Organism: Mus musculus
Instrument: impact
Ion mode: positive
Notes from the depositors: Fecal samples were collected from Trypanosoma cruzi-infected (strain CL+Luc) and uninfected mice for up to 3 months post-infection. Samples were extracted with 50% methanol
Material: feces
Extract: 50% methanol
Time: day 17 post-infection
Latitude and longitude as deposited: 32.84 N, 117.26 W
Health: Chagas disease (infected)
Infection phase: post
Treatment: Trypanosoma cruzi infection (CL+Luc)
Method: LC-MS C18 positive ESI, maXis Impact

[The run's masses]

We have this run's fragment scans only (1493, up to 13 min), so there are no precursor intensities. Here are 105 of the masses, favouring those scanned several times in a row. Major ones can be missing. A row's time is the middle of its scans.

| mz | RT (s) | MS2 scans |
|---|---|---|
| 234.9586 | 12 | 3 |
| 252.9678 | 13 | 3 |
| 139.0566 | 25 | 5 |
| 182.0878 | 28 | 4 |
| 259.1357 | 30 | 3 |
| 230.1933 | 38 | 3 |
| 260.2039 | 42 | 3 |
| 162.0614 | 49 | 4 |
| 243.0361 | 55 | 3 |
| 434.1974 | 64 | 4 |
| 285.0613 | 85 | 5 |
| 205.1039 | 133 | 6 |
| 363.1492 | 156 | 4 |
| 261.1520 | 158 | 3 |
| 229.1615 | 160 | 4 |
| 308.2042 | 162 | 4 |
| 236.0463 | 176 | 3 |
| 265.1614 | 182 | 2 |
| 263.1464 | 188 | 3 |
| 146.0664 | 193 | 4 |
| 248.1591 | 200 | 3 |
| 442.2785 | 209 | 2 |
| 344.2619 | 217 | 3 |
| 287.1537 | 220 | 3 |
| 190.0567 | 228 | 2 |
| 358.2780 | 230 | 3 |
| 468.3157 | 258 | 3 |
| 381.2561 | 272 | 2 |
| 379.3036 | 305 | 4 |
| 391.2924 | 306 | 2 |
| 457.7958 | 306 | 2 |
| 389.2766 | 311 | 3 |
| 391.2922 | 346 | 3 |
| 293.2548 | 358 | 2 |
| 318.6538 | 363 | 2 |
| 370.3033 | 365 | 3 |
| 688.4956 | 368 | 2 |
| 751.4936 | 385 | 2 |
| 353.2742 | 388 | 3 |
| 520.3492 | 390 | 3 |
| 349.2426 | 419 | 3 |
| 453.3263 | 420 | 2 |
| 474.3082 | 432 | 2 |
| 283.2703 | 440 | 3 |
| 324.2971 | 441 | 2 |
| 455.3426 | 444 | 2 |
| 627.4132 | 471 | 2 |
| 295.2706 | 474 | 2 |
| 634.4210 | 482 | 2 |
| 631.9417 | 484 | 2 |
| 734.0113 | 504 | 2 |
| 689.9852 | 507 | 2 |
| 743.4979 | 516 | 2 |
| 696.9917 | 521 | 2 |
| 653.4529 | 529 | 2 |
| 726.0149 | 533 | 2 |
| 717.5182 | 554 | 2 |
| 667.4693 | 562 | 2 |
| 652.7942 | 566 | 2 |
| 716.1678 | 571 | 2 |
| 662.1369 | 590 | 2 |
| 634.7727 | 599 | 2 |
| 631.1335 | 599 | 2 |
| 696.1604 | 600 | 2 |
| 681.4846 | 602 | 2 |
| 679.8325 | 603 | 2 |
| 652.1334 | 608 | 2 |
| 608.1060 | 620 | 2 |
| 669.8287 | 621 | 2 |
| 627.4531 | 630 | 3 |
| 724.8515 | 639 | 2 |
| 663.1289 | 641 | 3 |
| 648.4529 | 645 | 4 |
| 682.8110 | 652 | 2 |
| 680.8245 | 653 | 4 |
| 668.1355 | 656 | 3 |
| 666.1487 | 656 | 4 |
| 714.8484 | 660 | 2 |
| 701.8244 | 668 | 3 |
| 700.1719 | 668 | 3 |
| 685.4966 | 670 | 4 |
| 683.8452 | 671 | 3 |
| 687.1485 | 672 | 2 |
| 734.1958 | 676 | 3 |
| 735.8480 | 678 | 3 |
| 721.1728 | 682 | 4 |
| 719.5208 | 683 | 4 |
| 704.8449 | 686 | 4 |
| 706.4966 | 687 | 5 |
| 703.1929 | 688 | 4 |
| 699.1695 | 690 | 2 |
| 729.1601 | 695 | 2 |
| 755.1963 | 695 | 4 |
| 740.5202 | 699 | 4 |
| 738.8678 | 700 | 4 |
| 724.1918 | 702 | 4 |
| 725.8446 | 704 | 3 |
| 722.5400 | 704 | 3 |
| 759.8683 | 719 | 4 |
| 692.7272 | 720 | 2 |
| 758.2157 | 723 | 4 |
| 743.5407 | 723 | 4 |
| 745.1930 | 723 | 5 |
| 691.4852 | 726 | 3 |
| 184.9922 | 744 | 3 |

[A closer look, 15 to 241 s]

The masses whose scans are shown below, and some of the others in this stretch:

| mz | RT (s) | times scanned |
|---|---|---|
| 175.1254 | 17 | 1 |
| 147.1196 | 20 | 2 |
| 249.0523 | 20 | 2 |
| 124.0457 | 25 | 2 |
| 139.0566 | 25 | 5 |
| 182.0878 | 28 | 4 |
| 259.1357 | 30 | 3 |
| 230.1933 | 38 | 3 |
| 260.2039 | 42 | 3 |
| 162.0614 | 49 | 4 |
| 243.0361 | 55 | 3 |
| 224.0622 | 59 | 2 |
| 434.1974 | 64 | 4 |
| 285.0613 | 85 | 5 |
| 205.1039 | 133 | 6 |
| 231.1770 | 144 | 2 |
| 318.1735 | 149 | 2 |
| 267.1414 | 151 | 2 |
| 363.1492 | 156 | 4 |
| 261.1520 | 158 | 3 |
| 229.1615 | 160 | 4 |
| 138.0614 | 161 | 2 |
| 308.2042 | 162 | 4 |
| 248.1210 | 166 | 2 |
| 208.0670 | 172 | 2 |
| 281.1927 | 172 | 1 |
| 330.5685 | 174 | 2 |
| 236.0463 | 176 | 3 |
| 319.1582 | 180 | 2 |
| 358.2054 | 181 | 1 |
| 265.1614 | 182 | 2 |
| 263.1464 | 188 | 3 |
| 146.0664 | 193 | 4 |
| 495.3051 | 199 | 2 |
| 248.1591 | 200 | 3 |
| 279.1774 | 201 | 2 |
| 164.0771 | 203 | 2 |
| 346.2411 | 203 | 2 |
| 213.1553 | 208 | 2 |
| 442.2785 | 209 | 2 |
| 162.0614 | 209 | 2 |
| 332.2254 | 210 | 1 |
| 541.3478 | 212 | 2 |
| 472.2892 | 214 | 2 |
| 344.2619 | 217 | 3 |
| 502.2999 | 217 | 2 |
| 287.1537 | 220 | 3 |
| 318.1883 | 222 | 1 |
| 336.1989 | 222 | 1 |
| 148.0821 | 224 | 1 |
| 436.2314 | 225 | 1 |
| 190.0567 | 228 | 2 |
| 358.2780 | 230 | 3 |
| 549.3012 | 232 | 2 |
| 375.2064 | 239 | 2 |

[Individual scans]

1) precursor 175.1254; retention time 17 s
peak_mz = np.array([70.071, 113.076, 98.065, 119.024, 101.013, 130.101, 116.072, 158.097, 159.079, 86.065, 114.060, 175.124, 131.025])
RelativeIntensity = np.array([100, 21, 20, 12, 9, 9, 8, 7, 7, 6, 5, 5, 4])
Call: Formula: undetermined. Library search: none.

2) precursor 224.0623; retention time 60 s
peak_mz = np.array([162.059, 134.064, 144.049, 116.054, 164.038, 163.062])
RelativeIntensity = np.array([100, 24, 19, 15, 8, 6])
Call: Formula: undetermined. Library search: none.

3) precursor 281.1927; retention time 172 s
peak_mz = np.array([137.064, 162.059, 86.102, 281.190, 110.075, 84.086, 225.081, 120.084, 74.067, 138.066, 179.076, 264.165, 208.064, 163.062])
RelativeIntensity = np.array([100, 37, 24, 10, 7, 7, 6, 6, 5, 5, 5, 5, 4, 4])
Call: Tentative formulas, best first: C12H29N2O3S+ 0.09. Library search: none.

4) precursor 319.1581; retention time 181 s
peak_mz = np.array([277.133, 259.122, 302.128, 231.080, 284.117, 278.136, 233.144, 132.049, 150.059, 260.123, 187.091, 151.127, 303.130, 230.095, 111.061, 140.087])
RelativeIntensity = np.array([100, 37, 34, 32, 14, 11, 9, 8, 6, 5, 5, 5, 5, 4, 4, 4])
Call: Formula: undetermined. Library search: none.

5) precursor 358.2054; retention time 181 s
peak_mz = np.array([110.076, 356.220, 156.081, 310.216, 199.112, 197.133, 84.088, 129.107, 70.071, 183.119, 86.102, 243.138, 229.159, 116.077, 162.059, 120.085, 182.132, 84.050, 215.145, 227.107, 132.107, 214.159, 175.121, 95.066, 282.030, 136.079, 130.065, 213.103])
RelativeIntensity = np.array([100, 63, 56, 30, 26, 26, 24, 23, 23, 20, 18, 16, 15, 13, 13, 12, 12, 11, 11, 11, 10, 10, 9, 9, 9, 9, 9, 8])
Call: Best ion formula, uncertain: C21H28NO4+. A better scan would help confirm this. Some main peaks are unassigned, so the spectrum may be mixed.

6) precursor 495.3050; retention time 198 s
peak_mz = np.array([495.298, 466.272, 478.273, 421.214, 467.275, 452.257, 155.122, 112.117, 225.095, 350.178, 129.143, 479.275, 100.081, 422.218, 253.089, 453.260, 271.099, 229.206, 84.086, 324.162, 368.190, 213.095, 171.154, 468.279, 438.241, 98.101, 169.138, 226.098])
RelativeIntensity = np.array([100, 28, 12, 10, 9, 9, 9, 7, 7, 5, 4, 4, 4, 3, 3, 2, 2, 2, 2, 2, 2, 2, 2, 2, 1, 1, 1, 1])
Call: Likely formula C28H38N4O4 ([M+H]+, ion C28H39N4O4+). Likely class: Macrolactams.
Peak assignments: 253.089 C16H13O3+; 324.162 C20H22NO3+; 350.178 C22H24NO3+; 368.190 C22H26NO4+; 421.214 C25H29N2O4+; 438.241 C25H32N3O4+; 452.257 C26H34N3O4+; 466.272 C27H36N3O4+; 478.273 C28H36N3O4+; 495.298 C28H39N4O4+ precursor
Possible structures for C28H38N4O4 [M+H]+ (probability): O=C1CC2NCCCNCCCCN(CCCN1)C(=O)CCc1ccc(O)c(c1)Oc1ccc2cc1 (in silico), p=17%; other, p=83%

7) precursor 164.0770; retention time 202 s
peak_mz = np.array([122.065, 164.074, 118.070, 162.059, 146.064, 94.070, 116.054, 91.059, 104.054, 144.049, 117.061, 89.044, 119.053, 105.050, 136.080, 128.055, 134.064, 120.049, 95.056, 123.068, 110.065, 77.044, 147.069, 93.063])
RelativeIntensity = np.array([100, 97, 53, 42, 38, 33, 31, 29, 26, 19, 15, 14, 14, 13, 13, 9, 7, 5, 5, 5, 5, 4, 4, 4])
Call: The ion is C6H14NO2S+.
Peak assignments: 89.044 C4H9S+; 91.059 C4H11S+; 104.054 C4H10NS+; 116.054 C5H10NS+; 118.070 C5H12NS+; 119.053 C5H11OS+; 120.049 C4H10NOS+; 122.065 C4H12NOS+; 128.055 C6H10NS+; 134.064 C5H12NOS+; 136.080 C5H14NOS+; 146.064 C6H12NOS+; 164.074 C6H14NO2S+ precursor

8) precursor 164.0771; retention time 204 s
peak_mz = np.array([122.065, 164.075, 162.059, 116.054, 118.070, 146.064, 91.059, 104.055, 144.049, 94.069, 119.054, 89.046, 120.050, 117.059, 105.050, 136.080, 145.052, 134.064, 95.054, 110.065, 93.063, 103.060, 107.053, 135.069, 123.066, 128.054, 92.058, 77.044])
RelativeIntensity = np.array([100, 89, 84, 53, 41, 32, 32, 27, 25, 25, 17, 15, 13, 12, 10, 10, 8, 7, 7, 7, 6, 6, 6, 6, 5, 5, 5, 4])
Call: The ion is C6H14NO2S+.
Peak assignments: 91.059 C4H11S+; 107.053 C4H11OS+; 116.054 C5H10NS+; 118.070 C5H12NS+; 119.054 C5H11OS+; 122.065 C4H12NOS+; 128.054 C6H10NS+; 134.064 C5H12NOS+; 136.080 C5H14NOS+; 146.064 C6H12NOS+; 164.075 C6H14NO2S+ precursor

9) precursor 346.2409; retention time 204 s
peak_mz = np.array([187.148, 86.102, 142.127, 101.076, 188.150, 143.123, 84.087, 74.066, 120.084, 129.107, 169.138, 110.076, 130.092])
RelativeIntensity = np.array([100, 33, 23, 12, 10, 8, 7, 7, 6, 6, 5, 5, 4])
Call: Best ion formula, uncertain: C21H32NO3+. A better scan would help confirm this.
Peak assignments: 187.148 C14H19+

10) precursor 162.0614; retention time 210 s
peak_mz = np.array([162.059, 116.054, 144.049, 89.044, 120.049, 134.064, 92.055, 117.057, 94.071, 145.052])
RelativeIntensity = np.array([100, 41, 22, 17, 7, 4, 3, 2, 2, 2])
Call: Likely formula C6H11NO2S ([M+H]+, ion C6H12NO2S+).
Peak assignments: 89.044 C4H9S+; 92.055 C3H10NS+; 116.054 C5H10NS+; 120.049 C4H10NOS+; 134.064 C5H12NOS+; 144.049 C6H10NOS+; 162.059 C6H12NO2S+ precursor

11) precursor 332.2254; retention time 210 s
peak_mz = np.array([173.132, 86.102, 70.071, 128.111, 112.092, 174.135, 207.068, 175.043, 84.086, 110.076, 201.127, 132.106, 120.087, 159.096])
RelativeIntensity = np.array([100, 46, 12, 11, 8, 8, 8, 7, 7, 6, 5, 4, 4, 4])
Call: Best ion formula, uncertain: C20H30NO3+. This spectrum alone may not be enough to confirm it.
Peak assignments: 173.132 C13H17+; 201.127 C14H17O+

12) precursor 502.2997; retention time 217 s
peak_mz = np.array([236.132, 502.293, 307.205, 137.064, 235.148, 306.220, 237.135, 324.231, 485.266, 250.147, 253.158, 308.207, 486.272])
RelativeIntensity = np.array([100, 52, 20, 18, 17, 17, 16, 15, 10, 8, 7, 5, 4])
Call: Tentative formulas, best first: C29H44NO4S+ 0.18. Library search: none.

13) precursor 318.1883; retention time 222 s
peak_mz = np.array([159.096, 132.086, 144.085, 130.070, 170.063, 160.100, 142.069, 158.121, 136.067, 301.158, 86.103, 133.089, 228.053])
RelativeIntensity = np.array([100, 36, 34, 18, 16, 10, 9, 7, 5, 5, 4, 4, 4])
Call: Tentative formulas, best first: C14H28N3O3S+ 0.44. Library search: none.

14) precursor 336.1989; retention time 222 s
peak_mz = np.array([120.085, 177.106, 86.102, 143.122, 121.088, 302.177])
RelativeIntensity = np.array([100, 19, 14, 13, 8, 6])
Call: Tentative formulas, best first: C19H30NO2S+ 0.09. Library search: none.

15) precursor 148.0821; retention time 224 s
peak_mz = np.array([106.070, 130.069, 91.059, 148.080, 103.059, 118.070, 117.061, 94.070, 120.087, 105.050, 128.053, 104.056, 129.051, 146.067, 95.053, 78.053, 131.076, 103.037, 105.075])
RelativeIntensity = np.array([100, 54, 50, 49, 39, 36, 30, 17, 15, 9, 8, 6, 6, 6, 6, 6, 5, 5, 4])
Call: Likely formula C6H13NOS ([M+H]+, ion C6H14NOS+).
Peak assignments: 91.059 C4H11S+; 103.059 C5H11S+; 105.075 C5H13S+; 106.070 C4H12NS+; 118.070 C5H12NS+; 130.069 C6H12NS+; 148.080 C6H14NOS+ precursor

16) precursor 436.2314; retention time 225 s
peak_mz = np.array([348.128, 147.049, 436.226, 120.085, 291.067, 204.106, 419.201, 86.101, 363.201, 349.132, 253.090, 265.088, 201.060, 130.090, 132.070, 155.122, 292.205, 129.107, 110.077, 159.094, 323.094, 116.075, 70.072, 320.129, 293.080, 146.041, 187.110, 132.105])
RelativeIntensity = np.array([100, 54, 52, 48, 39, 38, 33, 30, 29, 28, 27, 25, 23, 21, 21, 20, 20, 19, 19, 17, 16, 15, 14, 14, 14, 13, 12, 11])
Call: Formula: undetermined. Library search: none.

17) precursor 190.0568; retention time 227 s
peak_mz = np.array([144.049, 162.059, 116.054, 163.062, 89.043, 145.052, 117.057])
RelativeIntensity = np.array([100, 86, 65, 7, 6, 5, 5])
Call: Likely formula C7H11NO3S ([M+H]+, ion C7H12NO3S+). Likely class: Carboxylic acids and derivatives.
Peak assignments: 89.043 C4H9S+; 116.054 C5H10NS+; 144.049 C6H10NOS+; 162.059 C6H12NO2S+

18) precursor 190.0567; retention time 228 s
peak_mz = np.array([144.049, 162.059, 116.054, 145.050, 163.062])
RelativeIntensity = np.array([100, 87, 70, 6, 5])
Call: Likely formula C7H11NO3S ([M+H]+, ion C7H12NO3S+). Likely class: Carboxylic acids and derivatives.
Peak assignments: 116.054 C5H10NS+; 144.049 C6H10NOS+; 162.059 C6H12NO2S+

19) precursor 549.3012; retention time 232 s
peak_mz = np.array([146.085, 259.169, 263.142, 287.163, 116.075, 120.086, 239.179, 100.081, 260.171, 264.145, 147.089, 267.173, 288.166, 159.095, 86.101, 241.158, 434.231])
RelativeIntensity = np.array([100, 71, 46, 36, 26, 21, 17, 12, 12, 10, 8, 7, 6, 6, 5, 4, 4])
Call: Tentative formulas, best first: C29H45N2O6S+ 0.09. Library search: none.

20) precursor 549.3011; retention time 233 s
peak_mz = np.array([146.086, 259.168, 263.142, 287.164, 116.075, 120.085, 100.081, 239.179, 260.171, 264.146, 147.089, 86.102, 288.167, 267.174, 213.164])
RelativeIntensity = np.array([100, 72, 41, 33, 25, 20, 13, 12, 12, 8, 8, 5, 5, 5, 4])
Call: Tentative formulas, best first: C29H45N2O6S+ 0.09. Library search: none.

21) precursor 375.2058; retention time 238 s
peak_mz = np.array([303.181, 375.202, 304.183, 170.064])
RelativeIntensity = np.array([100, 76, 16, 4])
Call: Best ion formula, uncertain: C19H27N4O4+. A better scan would help confirm this.
Peak assignments: 303.181 C16H23N4O2+; 375.202 C19H27N4O4+ precursor
Possible structures for C19H26N4O4 [M+H]+ (probability): CCC(C)C(NC(=O)C(Cc1c[nH]c2ccccc12)NC(=O)CN)C(=O)O, p=9%; CC(C)CC(NC(=O)C(Cc1c[nH]c2ccccc12)NC(=O)CN)C(=O)O, p=9%; other, p=82%

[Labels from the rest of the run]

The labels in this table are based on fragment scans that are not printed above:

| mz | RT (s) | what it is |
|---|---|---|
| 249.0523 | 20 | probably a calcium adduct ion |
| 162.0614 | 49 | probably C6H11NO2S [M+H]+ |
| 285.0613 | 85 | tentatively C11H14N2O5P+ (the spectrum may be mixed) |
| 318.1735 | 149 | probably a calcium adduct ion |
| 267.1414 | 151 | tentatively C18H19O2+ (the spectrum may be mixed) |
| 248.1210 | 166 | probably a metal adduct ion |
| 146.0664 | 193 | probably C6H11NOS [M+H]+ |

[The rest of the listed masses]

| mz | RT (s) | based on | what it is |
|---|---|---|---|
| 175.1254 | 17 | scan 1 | not assigned |
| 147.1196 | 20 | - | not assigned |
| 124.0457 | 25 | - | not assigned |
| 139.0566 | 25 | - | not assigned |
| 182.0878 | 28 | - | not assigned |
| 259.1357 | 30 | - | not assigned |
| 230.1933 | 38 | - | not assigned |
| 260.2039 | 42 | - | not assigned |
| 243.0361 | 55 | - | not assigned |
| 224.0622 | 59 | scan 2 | not assigned |
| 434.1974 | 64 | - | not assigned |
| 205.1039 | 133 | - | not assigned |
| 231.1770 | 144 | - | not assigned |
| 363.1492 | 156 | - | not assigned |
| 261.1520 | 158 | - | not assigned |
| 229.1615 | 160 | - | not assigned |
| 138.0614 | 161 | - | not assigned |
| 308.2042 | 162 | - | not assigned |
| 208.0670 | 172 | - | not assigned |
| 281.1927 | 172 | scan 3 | not assigned |
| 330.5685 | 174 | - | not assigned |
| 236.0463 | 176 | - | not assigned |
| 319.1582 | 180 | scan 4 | not assigned |
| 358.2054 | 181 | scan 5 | tentatively C21H28NO4+ (the spectrum may be mixed) |
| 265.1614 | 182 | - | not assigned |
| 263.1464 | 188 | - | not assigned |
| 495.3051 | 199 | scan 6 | probably C28H38N4O4 [M+H]+ |
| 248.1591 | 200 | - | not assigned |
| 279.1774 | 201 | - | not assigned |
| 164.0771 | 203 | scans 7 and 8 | C6H14NO2S+ |
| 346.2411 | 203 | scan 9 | tentatively C21H32NO3+ |
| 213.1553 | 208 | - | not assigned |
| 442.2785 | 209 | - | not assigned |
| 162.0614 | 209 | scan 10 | probably C6H11NO2S [M+H]+ |
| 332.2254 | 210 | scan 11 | tentatively C20H30NO3+ |
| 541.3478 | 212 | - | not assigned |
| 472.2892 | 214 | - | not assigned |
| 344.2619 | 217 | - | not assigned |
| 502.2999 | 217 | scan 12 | not assigned |
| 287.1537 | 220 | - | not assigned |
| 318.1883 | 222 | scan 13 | not assigned |
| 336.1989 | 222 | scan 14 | not assigned |
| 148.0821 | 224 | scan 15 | probably C6H13NOS [M+H]+ |
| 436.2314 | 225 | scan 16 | not assigned |
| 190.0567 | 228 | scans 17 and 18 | probably C7H11NO3S [M+H]+ |
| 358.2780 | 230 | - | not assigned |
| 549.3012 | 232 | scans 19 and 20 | not assigned |
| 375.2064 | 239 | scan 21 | tentatively C19H27N4O4+ |